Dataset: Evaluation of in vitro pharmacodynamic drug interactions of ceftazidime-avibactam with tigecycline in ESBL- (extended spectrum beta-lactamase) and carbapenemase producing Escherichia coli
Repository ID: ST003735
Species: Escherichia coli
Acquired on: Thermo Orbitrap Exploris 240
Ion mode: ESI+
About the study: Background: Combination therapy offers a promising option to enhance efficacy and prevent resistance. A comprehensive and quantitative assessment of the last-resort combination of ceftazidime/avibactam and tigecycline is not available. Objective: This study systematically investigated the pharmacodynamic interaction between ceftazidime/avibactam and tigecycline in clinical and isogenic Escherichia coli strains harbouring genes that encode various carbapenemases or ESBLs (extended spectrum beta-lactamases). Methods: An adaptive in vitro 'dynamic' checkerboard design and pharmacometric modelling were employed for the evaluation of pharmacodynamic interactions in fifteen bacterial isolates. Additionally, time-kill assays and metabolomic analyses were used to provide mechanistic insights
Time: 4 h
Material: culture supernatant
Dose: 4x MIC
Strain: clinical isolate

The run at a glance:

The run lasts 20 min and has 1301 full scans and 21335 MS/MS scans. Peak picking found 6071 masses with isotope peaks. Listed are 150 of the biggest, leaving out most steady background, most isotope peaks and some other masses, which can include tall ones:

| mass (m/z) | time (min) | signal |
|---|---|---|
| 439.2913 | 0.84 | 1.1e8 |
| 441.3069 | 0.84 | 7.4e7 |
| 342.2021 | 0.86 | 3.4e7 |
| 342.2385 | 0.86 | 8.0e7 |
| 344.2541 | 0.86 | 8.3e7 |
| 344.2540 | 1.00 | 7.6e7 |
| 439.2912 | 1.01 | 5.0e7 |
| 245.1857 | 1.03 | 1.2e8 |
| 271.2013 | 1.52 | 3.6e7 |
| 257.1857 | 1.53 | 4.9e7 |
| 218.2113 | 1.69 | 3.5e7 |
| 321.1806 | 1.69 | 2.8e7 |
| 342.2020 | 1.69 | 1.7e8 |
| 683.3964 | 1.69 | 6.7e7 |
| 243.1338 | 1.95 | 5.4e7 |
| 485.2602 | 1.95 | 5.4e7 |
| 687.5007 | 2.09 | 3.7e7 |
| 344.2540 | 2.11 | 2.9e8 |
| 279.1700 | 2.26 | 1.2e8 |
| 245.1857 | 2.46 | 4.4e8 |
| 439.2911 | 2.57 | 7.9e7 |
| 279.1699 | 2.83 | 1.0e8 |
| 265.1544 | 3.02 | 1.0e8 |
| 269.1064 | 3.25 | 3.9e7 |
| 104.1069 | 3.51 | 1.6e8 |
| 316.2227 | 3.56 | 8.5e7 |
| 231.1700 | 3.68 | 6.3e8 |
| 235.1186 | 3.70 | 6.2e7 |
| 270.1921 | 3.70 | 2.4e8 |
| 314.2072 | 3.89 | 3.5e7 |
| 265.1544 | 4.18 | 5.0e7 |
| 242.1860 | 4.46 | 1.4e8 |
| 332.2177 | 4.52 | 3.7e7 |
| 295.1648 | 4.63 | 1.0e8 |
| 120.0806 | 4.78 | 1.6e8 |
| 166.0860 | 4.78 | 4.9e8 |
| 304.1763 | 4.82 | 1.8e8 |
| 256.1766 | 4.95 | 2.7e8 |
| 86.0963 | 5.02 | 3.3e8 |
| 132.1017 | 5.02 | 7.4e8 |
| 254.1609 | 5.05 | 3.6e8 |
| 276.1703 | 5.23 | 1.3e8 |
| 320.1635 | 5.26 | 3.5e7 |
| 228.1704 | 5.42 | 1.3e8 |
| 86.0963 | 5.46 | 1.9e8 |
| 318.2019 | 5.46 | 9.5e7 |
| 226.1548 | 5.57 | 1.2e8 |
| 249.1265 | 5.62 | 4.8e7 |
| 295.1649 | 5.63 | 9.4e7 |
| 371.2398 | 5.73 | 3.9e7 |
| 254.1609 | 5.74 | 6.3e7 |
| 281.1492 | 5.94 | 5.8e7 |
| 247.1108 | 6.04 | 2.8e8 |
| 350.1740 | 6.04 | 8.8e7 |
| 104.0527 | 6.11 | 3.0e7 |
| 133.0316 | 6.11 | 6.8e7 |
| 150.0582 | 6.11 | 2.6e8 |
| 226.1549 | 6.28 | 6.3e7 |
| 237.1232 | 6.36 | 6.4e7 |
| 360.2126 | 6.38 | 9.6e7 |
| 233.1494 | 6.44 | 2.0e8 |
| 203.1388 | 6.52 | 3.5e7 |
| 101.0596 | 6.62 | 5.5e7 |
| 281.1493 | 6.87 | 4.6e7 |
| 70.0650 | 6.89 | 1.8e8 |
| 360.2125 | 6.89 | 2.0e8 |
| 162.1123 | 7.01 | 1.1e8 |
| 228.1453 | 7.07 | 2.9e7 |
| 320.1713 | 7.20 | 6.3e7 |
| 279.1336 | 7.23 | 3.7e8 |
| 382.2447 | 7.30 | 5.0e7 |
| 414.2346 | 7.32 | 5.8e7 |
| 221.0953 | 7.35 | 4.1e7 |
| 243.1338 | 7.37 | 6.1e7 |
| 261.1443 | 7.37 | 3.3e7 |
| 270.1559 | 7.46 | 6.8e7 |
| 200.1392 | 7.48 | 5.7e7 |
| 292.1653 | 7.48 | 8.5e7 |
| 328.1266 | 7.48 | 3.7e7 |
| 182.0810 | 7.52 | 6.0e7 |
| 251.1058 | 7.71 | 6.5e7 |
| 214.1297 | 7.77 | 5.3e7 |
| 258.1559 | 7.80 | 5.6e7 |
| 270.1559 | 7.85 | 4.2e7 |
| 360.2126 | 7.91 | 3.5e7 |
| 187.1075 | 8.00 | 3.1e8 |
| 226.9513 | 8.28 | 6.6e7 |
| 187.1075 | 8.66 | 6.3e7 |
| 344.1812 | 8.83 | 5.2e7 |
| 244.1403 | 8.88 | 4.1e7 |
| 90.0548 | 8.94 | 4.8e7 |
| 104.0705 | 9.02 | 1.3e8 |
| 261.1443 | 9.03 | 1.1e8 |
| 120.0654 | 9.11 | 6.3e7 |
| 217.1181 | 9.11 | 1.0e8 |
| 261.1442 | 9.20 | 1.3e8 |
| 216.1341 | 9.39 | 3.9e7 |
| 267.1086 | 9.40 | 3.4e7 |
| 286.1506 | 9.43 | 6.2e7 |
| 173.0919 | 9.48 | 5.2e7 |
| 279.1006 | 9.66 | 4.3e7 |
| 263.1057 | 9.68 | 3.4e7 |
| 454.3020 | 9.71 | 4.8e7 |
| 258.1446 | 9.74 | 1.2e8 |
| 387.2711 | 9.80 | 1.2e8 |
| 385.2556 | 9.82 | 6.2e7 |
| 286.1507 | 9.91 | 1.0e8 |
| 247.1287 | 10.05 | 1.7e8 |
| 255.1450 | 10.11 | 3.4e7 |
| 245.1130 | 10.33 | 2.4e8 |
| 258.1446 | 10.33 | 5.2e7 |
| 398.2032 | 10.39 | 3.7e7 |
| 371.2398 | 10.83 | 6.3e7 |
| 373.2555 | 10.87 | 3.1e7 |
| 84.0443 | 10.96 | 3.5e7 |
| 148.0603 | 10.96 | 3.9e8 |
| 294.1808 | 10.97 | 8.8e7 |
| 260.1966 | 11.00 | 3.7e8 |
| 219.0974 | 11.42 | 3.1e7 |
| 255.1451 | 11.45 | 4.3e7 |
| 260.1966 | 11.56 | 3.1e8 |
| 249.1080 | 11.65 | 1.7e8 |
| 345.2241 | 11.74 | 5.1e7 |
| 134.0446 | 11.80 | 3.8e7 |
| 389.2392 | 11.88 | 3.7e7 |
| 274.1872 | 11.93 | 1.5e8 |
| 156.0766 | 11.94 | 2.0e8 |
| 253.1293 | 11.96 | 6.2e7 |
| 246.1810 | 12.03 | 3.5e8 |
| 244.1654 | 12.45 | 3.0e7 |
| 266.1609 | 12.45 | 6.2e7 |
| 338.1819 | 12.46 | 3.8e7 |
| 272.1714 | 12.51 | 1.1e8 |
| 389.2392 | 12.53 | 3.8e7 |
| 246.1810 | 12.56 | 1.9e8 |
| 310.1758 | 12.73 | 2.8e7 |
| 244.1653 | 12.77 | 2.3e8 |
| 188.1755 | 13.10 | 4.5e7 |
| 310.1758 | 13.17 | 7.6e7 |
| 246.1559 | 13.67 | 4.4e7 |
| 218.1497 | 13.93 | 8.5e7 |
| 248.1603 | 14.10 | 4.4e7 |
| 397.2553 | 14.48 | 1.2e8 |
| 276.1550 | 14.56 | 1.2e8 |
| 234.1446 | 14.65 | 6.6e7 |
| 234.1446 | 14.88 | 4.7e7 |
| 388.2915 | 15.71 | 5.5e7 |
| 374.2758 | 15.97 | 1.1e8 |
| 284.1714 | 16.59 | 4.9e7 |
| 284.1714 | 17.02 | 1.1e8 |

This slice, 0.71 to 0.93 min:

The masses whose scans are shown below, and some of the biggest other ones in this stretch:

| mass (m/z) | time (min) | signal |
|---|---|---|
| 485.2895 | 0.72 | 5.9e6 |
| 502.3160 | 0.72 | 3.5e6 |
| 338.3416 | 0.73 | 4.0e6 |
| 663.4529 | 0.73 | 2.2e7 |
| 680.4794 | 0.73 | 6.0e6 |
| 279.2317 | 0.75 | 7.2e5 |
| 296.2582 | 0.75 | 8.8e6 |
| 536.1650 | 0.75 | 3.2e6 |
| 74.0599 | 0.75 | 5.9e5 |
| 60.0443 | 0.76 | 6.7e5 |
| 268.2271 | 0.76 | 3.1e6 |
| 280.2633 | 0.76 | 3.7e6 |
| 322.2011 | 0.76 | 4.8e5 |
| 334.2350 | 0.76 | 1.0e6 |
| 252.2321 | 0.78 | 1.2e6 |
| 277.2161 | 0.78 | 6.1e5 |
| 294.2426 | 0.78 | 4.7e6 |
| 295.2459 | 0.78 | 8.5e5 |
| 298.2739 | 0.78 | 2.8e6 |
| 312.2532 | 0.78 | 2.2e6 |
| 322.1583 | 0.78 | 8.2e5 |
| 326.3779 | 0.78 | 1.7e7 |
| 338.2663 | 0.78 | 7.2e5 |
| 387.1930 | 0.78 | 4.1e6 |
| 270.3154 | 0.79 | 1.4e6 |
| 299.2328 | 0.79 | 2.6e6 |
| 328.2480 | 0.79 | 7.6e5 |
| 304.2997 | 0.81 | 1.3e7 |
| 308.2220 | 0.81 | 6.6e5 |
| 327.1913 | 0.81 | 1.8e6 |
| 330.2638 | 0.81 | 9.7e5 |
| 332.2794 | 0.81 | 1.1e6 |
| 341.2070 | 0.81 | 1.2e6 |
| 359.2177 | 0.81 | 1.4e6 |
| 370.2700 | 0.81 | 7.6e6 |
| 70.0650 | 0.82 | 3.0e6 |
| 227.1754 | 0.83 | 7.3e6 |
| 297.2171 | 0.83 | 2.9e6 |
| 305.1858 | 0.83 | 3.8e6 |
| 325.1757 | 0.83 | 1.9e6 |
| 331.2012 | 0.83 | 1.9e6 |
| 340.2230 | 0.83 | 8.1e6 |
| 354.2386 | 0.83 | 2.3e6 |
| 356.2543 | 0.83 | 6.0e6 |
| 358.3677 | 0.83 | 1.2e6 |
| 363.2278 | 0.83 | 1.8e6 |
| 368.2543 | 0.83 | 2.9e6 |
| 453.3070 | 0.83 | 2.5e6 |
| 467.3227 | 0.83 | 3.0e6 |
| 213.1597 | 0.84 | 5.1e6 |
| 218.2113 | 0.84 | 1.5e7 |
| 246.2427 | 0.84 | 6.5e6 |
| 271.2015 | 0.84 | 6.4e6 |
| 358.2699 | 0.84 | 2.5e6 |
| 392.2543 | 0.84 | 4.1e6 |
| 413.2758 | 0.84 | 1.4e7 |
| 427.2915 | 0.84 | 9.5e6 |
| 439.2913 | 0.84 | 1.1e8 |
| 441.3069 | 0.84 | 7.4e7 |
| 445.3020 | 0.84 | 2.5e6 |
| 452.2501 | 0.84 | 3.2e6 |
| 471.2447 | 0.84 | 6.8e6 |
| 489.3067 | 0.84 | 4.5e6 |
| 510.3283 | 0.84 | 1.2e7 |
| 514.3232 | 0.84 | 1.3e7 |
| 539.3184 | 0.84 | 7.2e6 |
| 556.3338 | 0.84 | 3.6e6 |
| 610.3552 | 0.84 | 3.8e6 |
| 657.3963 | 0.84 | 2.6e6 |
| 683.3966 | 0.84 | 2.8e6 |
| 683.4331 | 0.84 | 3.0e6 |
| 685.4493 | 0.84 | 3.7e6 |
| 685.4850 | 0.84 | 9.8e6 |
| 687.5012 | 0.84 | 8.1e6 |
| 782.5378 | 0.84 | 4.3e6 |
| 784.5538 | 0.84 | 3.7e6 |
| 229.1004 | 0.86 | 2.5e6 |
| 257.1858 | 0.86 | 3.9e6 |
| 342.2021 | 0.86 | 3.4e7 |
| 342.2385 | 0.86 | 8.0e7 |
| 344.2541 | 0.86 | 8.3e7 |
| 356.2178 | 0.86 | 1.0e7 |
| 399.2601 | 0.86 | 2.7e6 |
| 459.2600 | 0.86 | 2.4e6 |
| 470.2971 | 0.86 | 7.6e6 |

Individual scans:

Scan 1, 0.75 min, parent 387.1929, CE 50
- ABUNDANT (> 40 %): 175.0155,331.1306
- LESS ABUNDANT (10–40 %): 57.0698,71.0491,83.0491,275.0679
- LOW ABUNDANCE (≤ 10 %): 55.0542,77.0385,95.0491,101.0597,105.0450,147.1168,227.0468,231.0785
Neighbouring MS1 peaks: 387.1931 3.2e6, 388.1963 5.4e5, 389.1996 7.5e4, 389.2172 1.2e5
Tentative composition C21H27N2O5+.

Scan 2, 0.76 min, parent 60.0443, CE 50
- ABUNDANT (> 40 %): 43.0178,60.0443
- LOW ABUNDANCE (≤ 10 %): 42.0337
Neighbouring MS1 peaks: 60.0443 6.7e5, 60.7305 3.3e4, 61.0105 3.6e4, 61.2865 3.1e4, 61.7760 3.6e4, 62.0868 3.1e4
Ion formula C2H6NO+; adduct and structure open.
Peak assignments: 42.0337 C2H4N+ loss of H2O; 43.0178 C2H3O+ loss of NH3; 60.0443 precursor

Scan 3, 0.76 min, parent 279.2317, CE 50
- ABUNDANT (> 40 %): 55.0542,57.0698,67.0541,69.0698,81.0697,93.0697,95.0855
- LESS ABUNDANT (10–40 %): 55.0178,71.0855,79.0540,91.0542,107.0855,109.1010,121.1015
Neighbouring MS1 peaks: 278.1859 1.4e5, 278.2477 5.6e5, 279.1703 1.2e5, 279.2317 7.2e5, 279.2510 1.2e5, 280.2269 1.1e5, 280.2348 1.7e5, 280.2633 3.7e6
The ion is best explained as C18H31O2+.
Peak assignments: 55.0178 C3H3O+; 55.0542 C4H7+; 57.0698 C4H9+; 67.0541 C5H7+; 69.0698 C5H9+; 71.0855 C5H11+; 79.0540 C6H7+; 81.0697 C6H9+; 91.0542 C7H7+; 93.0697 C7H9+; 95.0855 C7H11+; 107.0855 C8H11+; 109.1010 C8H13+; 121.1015 C9H13+

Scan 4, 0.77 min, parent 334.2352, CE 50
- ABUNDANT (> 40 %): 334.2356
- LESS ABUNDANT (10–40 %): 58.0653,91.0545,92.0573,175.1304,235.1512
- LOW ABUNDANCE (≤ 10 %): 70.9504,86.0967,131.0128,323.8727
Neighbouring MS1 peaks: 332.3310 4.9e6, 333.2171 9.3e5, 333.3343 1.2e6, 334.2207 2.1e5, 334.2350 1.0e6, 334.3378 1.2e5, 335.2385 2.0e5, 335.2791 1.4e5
Ion formula C18H33NNaO3+; adduct and structure open. This ion alone may not settle the call.

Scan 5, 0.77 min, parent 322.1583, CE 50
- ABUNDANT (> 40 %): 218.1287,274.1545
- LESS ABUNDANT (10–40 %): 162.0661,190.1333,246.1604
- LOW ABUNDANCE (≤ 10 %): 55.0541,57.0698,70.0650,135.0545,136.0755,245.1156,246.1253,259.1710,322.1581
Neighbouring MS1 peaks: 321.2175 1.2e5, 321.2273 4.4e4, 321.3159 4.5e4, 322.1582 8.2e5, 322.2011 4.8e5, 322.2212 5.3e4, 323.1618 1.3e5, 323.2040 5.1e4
Losses from the precursor: CH4S to 274.1545. Tentative formulas, best first: C16H24N3O2S+ 0.82. The first would be C16H23N3O2S as [M+H]+. Assuming C16H24N3O2S+: peaks explained: 274.1545 C15H20N3O2+, 246.1604 C14H20N3O+, 218.1287 C12H16N3O+, 190.1333 C11H16N3+, 162.0661 C8H8N3O+, 136.0755 C8H10NO+, 135.0545 C7H7N2O+, 70.0650 C4H8N+, 57.0698 C4H9+, 55.0541 C4H7+. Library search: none.

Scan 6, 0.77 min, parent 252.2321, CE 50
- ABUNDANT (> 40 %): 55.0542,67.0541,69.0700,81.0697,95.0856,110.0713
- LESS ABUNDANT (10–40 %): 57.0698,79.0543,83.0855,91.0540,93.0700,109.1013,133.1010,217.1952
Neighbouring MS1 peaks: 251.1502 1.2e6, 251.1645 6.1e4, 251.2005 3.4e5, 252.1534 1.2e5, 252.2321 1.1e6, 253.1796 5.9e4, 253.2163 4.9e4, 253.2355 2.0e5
Ion formula C16H30NO+; adduct and structure open.
Peak assignments: 55.0542 C4H7+; 57.0698 C4H9+; 67.0541 C5H7+; 69.0700 C5H9+; 79.0543 C6H7+; 81.0697 C6H9+; 83.0855 C6H11+; 91.0540 C7H7+; 93.0700 C7H9+; 95.0856 C7H11+; 109.1013 C8H13+; 133.1010 C10H13+; 217.1952 C16H25+ loss of H2O + NH3

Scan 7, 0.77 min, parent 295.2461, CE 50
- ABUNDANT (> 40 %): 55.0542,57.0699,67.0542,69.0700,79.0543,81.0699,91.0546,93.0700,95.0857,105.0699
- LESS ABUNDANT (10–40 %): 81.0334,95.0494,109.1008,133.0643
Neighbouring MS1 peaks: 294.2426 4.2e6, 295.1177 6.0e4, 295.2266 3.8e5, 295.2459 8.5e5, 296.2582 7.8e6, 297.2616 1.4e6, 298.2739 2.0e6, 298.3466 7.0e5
Ion formula C18H32NO2+; adduct and structure open. The selected precursor is its M+1 isotope peak.

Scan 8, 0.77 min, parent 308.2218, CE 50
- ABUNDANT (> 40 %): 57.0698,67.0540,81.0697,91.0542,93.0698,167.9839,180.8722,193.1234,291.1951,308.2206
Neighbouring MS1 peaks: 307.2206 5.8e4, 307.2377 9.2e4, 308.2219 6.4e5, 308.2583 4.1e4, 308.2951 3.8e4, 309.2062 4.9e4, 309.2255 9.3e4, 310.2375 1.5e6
Tentative composition C18H30NO3+.
Peak assignments: 57.0698 C4H9+; 67.0540 C5H7+; 81.0697 C6H9+; 91.0542 C7H7+; 93.0698 C7H9+; 291.1951 C18H27O3+ loss of NH3; 308.2206 precursor

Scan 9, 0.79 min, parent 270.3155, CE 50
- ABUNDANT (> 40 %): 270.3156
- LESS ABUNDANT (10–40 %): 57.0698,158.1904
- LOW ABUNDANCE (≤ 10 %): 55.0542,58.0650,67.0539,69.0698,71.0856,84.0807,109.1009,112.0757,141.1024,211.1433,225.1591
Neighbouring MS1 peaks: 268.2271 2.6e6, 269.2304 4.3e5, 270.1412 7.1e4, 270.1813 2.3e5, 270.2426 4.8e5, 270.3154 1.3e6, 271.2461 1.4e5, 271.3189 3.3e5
Ion formula C18H40N+; adduct and structure open. Likely class: Organonitrogen compounds.
Possible structures for C18H40N [M]+ (probability): Dimethyldioctylammonium, CCCCCCCC[N+](C)(C)CCCCCCCC, p=0.11; not listed, p=0.89
Peak assignments: 55.0542 C4H7+; 57.0698 C4H9+; 58.0650 C3H8N+; 69.0698 C5H9+; 71.0856 C5H11+; 158.1904 C10H24N+; 270.3156 precursor

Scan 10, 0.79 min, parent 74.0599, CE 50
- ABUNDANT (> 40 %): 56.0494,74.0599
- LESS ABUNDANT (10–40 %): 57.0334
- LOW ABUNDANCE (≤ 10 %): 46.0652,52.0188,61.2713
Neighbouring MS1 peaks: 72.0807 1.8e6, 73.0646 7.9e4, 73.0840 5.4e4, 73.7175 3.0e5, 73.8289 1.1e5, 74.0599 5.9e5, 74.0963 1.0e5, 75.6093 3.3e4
Ion C3H8NO+, likely [M+H]+ of C3H7NO; structure open.
Possible structures for C3H7NO [M+H]+ (probability): Aminoacetone, CC(=O)CN, p=0.39; Propanamide, CCC(N)=O, p=0.09; 2-aminoprop-2-en-1-ol, C=C(N)CO, p=0.03; not listed, p=0.49
Peak assignments: 46.0652 C2H8N+ loss of CO; 56.0494 C3H6N+ loss of H2O; 57.0334 C3H5O+ loss of NH3; 74.0599 precursor

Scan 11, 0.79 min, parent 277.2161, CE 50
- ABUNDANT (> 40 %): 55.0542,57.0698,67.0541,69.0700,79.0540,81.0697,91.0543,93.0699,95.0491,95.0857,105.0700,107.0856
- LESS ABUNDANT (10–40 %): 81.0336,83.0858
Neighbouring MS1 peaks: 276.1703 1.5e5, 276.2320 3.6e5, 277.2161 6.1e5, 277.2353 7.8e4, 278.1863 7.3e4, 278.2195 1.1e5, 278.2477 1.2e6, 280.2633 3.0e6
By mass alone: 107.0856 C8H11+, 105.0700 C8H9+, 95.0857 C7H11+, 95.0491 C6H7O+, 93.0699 C7H9+, 91.0543 C7H7+, 83.0858 C6H11+, 81.0697 C6H9+, 81.0336 C5H5O+, 79.0540 C6H7+, 69.0700 C5H9+, 67.0541 C5H7+, 57.0698 C4H9+, 55.0542 C4H7+. Commonly read as 91.0543 (benzyl or tropylium), though other structures fit. Formula: undetermined. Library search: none.

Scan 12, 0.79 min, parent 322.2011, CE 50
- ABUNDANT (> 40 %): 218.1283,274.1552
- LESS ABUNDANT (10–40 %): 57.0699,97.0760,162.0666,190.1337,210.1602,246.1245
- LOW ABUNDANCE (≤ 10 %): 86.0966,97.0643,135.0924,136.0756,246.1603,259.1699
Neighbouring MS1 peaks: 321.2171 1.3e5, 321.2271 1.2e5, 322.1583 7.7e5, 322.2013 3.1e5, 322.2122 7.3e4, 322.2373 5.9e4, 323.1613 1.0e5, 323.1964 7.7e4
Ion formula C18H28NO4+; adduct and structure open. This scan alone may not settle the call. The spectrum may be mixed.

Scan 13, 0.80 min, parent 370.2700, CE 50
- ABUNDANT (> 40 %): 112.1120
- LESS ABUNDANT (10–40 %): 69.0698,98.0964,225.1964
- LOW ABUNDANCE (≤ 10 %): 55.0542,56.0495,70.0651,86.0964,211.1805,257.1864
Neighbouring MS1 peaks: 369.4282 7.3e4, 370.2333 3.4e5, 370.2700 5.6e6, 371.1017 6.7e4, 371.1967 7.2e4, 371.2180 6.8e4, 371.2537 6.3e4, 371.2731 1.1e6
Ion C19H36N3O4+, likely [M+H]+ of C19H35N3O4; structure open.
Peak assignments: 56.0495 C3H6N+; 69.0698 C5H9+; 70.0651 C4H8N+; 86.0964 C5H12N+; 98.0964 C6H12N+; 112.1120 C7H14N+; 211.1805 C12H23N2O+; 225.1964 C13H25N2O+

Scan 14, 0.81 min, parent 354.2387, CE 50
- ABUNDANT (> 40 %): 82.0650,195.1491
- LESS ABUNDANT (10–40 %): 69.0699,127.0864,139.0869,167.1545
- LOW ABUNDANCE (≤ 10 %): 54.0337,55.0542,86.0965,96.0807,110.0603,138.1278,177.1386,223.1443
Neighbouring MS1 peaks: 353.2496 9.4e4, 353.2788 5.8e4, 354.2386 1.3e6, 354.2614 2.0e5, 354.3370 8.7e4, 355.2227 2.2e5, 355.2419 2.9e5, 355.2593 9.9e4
Ion C18H32N3O4+, likely [M+H]+ of C18H31N3O4; structure open. Likely class: Carboxylic acids and derivatives.
Peak assignments: 55.0542 C4H7+; 69.0699 C5H9+; 82.0650 C5H8N+; 86.0965 C5H12N+; 110.0603 C6H8NO+; 127.0864 C6H11N2O+; 139.0869 C7H11N2O+; 167.1545 C10H19N2+; 177.1386 C11H17N2+; 195.1491 C11H19N2O+; 223.1443 C12H19N2O2+

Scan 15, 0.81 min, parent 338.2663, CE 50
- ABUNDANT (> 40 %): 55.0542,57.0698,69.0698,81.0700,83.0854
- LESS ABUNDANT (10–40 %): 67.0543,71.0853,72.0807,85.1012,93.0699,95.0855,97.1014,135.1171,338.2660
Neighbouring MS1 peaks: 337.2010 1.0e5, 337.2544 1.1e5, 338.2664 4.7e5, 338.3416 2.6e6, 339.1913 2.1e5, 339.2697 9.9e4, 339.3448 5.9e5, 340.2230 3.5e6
Ion formula C18H37NNaO3+; adduct and structure open. This ion alone may not settle the call.
Peak assignments: 55.0542 C4H7+; 57.0698 C4H9+; 67.0543 C5H7+; 69.0698 C5H9+; 71.0853 C5H11+; 72.0807 C4H10N+; 81.0700 C6H9+; 83.0854 C6H11+; 85.1012 C6H13+; 93.0699 C7H9+; 95.0855 C7H11+; 97.1014 C7H13+; 135.1171 C10H15+; 338.2660 precursor

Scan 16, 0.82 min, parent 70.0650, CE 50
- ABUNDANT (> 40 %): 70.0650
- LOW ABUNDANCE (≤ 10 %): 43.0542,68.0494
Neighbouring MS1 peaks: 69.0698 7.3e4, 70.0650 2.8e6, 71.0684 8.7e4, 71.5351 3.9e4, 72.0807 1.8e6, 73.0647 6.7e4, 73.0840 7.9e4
Ion formula C4H8N+; adduct and structure open.

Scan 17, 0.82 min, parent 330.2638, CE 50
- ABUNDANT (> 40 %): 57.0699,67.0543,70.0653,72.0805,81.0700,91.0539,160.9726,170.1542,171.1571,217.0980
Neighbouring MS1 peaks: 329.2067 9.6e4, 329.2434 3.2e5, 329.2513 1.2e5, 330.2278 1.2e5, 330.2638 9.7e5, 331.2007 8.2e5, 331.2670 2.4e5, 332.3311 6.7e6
Tentative composition C18H36NO4+.
Peak assignments: 57.0699 C4H9+; 67.0543 C5H7+; 81.0700 C6H9+; 91.0539 C7H7+; 170.1542 C10H20NO+

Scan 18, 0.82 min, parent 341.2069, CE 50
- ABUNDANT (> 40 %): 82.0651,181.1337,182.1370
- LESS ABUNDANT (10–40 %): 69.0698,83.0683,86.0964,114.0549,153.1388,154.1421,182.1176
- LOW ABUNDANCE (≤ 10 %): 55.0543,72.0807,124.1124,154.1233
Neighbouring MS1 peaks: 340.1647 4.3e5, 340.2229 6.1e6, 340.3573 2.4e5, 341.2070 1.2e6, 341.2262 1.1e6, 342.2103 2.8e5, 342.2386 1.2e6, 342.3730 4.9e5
Tentative composition C17H29N2O5+. This ion alone may not settle the call. The spectrum may be mixed.
Peak assignments: 55.0543 C4H7+; 69.0698 C5H9+; 72.0807 C4H10N+; 82.0651 C5H8N+; 86.0964 C5H12N+; 114.0549 C5H8NO2+; 124.1124 C8H14N+; 153.1388 C9H17N2+; 154.1233 C9H16NO+; 181.1337 C10H17N2O+; 182.1176 C10H16NO2+

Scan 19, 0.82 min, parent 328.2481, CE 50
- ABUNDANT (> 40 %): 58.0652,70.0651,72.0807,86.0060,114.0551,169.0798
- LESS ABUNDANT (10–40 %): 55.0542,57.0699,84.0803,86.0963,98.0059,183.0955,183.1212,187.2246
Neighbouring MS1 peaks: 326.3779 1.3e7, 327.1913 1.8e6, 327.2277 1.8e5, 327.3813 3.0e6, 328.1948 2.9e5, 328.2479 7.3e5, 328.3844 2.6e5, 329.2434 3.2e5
Ion C18H34NO4+, likely [M+H]+ of C18H33NO4; structure open. The spectrum may be mixed.
Peak assignments: 55.0542 C4H7+; 57.0699 C4H9+; 58.0652 C3H8N+; 70.0651 C4H8N+; 72.0807 C4H10N+; 84.0803 C5H10N+; 86.0963 C5H12N+; 114.0551 C5H8NO2+

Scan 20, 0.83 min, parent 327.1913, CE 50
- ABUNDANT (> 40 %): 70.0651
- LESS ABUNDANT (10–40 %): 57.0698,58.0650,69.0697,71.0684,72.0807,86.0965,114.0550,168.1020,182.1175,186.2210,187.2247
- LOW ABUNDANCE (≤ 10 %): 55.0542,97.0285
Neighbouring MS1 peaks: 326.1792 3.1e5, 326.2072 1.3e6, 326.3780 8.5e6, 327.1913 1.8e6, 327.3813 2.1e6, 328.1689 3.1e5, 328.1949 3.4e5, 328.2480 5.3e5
Tentative composition C16H27N2O5+. The spectrum may be mixed.
Peak assignments: 55.0542 C4H7+; 57.0698 C4H9+; 58.0650 C3H8N+; 69.0697 C5H9+; 70.0651 C4H8N+; 72.0807 C4H10N+; 86.0965 C5H12N+; 97.0285 C5H5O2+; 114.0550 C5H8NO2+; 168.1020 C9H14NO2+; 182.1175 C10H16NO2+

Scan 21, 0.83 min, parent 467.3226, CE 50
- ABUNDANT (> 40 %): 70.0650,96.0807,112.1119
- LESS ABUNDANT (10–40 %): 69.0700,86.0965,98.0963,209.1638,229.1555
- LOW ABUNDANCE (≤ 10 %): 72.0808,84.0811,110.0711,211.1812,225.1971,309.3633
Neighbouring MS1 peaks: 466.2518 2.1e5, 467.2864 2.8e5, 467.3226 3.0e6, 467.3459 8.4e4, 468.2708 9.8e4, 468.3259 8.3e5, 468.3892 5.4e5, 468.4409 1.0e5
Tentative formulas, best first: C24H43N4O5+ 0.78. The first would be C24H42N4O5 as [M+H]+. Assuming C24H43N4O5+: peaks explained: 229.1555 C11H21N2O3+, 211.1812 C12H23N2O+, 209.1638 C12H21N2O+, 112.1119 C7H14N+, 110.0711 C5H8N3+, 98.0963 C6H12N+, 96.0807 C6H10N+, 86.0965 C5H12N+, 84.0811 C5H10N+, 72.0808 C4H10N+, 70.0650 C4H8N+, 69.0700 C5H9+. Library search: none.

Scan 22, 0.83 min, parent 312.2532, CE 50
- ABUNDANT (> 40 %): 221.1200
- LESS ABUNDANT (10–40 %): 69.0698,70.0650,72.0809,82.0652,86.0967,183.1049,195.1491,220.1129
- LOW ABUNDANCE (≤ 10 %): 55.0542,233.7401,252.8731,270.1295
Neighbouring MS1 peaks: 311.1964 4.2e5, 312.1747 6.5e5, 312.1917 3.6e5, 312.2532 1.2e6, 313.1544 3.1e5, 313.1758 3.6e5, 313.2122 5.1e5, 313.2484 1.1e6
Ion formula C18H34NO3+; adduct and structure open. This scan alone may not settle the call. The spectrum may be mixed.

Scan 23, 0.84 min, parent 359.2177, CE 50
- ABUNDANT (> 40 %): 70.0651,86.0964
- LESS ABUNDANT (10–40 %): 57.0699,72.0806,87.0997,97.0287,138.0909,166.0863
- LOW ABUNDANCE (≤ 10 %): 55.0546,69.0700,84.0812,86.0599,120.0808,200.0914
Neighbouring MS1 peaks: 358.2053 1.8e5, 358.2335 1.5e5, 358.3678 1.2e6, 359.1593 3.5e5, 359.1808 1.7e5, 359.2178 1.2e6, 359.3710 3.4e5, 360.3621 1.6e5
Ion C17H31N2O6+, likely [M+H]+ of C17H30N2O6; structure open. This scan alone may not settle the call.
Peak assignments: 55.0546 C4H7+; 57.0699 C4H9+; 69.0700 C5H9+; 70.0651 C4H8N+; 72.0806 C4H10N+; 84.0812 C5H10N+; 86.0599 C4H8NO+; 86.0964 C5H12N+; 97.0287 C5H5O2+; 120.0808 C8H10N+; 138.0909 C8H12NO+; 166.0863 C9H12NO2+; 200.0914 C9H14NO4+

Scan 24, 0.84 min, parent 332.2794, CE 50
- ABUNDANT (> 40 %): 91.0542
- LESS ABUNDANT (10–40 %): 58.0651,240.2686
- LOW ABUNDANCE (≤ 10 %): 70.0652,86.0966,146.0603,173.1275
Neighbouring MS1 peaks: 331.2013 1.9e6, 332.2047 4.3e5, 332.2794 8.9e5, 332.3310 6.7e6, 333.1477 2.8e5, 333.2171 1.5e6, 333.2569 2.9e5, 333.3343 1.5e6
Ion formula C18H38NO4+; adduct and structure open.
Peak assignments: 91.0542 C7H7+; 240.2686 C16H34N+ loss of C2H4O4

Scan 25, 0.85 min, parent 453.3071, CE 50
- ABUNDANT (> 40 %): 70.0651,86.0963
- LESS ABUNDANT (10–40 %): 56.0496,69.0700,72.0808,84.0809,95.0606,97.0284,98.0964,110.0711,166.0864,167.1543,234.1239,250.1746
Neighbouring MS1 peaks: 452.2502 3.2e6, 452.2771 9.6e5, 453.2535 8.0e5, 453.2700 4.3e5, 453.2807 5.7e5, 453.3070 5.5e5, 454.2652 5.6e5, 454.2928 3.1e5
By mass alone: 167.1543 C10H19N2+, 166.0864 C9H12NO2+, 110.0711 C5H8N3+, 98.0964 C6H12N+, 97.0284 C5H5O2+, 95.0606 C5H7N2+, 86.0963 C5H12N+, 84.0809 C5H10N+, 72.0808 C4H10N+, 70.0651 C4H8N+, 69.0700 C5H9+, 56.0496 C3H6N+. Commonly read as 110.0711 (histidine immonium), 86.0963 (leucine or isoleucine immonium), 84.0809 (lysine or pipecolate immonium), though other structures fit. Tentative formulas, best first: C23H41N4O5+ 0.47. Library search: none. The spectrum may be mixed.

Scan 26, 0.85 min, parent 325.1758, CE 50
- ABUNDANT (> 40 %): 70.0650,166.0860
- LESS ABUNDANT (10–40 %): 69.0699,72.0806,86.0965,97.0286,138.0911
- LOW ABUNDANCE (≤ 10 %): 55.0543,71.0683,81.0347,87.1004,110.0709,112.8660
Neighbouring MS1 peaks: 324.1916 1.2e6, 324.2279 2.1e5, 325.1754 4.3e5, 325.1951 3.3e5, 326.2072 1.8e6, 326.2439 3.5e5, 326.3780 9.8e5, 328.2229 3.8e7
Ion C16H25N2O5+, likely [M+H]+ of C16H24N2O5; structure open.
Peak assignments: 55.0543 C4H7+; 69.0699 C5H9+; 70.0650 C4H8N+; 72.0806 C4H10N+; 86.0965 C5H12N+; 97.0286 C5H5O2+; 138.0911 C8H12NO+; 166.0860 C9H12NO2+

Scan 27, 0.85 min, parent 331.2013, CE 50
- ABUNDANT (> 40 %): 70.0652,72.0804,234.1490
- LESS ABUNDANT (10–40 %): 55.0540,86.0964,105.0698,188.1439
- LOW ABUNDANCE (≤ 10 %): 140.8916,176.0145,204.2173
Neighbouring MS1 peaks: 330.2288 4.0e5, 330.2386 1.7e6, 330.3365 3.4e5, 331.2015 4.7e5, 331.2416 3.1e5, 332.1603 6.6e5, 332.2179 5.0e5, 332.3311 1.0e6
Ion formula C19H27N2O3+; adduct and structure open. Likely class: Carboxylic acids and derivatives. This scan alone may not settle the call.
Peak assignments: 55.0540 C4H7+; 70.0652 C4H8N+; 72.0804 C4H10N+; 86.0964 C5H12N+; 105.0698 C8H9+; 188.1439 C13H18N+; 234.1490 C14H20NO2+ loss of C5H7NO

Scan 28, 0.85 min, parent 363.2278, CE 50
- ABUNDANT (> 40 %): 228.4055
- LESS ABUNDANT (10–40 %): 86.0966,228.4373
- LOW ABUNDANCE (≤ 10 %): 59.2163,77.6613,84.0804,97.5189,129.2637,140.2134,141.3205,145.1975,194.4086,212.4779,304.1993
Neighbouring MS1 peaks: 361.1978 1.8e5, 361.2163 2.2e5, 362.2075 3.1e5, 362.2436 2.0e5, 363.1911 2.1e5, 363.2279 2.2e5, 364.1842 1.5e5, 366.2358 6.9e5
Tentative composition C20H31N2O4+. Much of the strong signal is not assigned to this ion.

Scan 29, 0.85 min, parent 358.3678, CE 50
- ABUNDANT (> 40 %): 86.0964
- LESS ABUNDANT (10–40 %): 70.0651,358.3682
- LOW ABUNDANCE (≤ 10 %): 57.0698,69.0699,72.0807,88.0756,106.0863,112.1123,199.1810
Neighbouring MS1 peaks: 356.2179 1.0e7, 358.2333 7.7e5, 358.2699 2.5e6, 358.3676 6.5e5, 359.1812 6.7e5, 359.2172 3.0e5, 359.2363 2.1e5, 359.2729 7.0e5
Ion formula C22H48NO2+; adduct and structure open. This scan alone may not settle the call. The spectrum may be mixed.
Peak assignments: 57.0698 C4H9+; 69.0699 C5H9+; 70.0651 C4H8N+; 72.0807 C4H10N+; 86.0964 C5H12N+; 88.0756 C4H10NO+; 358.3682 precursor

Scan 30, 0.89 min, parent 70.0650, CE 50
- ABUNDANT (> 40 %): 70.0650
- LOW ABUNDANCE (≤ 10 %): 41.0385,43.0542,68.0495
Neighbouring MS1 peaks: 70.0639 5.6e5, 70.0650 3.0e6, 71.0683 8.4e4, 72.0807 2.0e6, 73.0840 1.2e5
Ion formula C4H8N+; adduct and structure open.
Peak assignments: 41.0385 C3H5+ loss of CH3N; 43.0542 C3H7+ loss of HCN; 70.0650 precursor

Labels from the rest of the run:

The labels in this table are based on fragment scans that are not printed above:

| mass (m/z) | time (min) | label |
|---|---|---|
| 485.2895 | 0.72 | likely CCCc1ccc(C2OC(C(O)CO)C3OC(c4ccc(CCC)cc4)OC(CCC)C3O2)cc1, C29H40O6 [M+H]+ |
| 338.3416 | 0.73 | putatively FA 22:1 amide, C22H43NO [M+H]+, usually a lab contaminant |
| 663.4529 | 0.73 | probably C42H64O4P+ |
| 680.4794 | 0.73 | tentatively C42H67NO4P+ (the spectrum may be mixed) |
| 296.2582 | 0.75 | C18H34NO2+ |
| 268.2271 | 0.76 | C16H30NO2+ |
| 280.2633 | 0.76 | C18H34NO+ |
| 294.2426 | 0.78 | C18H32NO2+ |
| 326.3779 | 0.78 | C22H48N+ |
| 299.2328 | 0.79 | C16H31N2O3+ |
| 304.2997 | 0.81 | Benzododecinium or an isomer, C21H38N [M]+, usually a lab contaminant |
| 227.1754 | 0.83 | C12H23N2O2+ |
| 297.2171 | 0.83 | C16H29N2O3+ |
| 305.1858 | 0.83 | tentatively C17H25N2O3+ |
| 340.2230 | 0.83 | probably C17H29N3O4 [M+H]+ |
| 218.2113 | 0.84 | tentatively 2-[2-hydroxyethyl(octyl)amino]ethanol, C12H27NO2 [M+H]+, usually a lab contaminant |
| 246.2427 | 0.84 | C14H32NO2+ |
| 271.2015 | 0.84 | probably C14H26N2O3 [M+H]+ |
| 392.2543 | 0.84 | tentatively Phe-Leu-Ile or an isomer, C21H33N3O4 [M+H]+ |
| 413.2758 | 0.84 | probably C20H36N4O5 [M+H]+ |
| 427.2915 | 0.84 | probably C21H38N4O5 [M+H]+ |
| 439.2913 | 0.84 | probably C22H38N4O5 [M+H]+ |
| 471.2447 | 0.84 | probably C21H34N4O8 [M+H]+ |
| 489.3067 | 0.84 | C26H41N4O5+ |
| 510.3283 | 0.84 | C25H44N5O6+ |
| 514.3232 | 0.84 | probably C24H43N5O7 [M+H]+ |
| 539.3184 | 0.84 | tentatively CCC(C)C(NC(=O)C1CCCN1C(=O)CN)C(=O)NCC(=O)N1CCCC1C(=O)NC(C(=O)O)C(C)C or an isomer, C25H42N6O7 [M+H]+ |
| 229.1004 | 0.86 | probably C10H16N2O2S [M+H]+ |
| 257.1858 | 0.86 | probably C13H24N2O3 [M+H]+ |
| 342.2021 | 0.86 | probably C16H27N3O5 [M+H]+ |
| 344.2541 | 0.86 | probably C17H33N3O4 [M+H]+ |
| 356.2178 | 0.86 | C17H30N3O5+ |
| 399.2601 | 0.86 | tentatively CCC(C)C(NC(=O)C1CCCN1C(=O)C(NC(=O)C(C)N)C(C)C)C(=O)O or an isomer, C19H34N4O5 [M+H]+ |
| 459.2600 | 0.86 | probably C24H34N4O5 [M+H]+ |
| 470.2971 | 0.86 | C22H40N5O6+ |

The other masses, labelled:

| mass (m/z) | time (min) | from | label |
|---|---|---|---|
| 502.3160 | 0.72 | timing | probably [M+NH4]+ of the molecule that gives 485.2895 (C29H40O6) |
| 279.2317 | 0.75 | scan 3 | C18H31O2+ |
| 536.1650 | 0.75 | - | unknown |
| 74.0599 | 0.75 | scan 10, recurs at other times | probably C3H7NO [M+H]+ (perhaps background, or a peak's tail) |
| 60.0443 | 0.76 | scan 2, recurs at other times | C2H6NO+ (perhaps background, or a peak's tail) |
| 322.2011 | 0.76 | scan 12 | probably C18H28NO4+ (the spectrum may be mixed) |
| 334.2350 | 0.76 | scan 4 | probably C18H33NNaO3+ |
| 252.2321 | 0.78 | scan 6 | C16H30NO+ |
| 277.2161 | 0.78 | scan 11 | unknown |
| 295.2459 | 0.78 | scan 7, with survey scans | probably an isotope peak of 294.2426 |
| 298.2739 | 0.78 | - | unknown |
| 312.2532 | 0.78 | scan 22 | probably C18H34NO3+ (the spectrum may be mixed) |
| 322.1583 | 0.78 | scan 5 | unknown |
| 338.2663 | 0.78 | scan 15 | probably C18H37NNaO3+ |
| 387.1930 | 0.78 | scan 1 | tentatively C21H27N2O5+ |
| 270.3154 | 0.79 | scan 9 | C18H40N+ |
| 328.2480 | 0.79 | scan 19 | probably C18H33NO4 [M+H]+ (the spectrum may be mixed) |
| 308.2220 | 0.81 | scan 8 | tentatively C18H30NO3+ |
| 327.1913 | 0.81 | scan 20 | tentatively C16H27N2O5+ (the spectrum may be mixed) |
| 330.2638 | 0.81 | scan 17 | tentatively C18H36NO4+ |
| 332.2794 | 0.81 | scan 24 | C18H38NO4+ |
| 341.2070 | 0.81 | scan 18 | tentatively C17H29N2O5+ (the spectrum may be mixed) |
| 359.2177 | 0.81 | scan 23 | probably C17H30N2O6 [M+H]+ |
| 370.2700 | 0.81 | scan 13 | probably C19H35N3O4 [M+H]+ |
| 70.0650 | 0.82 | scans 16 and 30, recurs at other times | probably C4H8N+ (perhaps background, or a peak's tail) |
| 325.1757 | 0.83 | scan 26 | probably C16H24N2O5 [M+H]+ |
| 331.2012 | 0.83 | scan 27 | probably C19H27N2O3+ |
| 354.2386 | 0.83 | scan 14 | probably C18H31N3O4 [M+H]+ |
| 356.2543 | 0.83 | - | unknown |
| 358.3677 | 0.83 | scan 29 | probably C22H48NO2+ (the spectrum may be mixed) |
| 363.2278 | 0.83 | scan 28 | tentatively C20H31N2O4+ (the spectrum may be mixed) |
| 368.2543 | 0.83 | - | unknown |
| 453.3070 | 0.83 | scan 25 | unknown |
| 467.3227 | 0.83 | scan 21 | unknown |
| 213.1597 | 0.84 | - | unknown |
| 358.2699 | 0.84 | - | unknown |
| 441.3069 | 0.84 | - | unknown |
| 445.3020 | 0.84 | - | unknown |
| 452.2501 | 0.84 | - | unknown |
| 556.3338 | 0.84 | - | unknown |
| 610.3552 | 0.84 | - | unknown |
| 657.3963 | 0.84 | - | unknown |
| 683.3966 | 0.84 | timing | probably [2M+H]+ of the molecule that gives 342.2021 (C16H27N3O5) |
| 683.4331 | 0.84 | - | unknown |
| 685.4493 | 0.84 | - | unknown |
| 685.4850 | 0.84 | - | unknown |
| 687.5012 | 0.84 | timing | probably [2M+H]+ of the molecule that gives 344.2541 (C17H33N3O4) |
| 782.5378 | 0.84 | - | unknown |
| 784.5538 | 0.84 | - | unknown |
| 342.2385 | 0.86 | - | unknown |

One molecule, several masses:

- At 0.72 min, 2 masses probably come from one molecule, likely CCCc1ccc(C2OC(C(O)CO)C3OC(c4ccc(CCC)cc4)OC(CCC)C3O2)cc1 (C29H40O6): 485.2895 [M+H]+ and 502.3160 [M+NH4]+.
- At 0.86 min, 2 masses probably come from one molecule, C17H33N3O4: 344.2541 [M+H]+ and 687.5012 [2M+H]+.
- At 0.86 min, 2 masses probably come from one molecule, C16H27N3O5: 342.2021 [M+H]+ and 683.3966 [2M+H]+.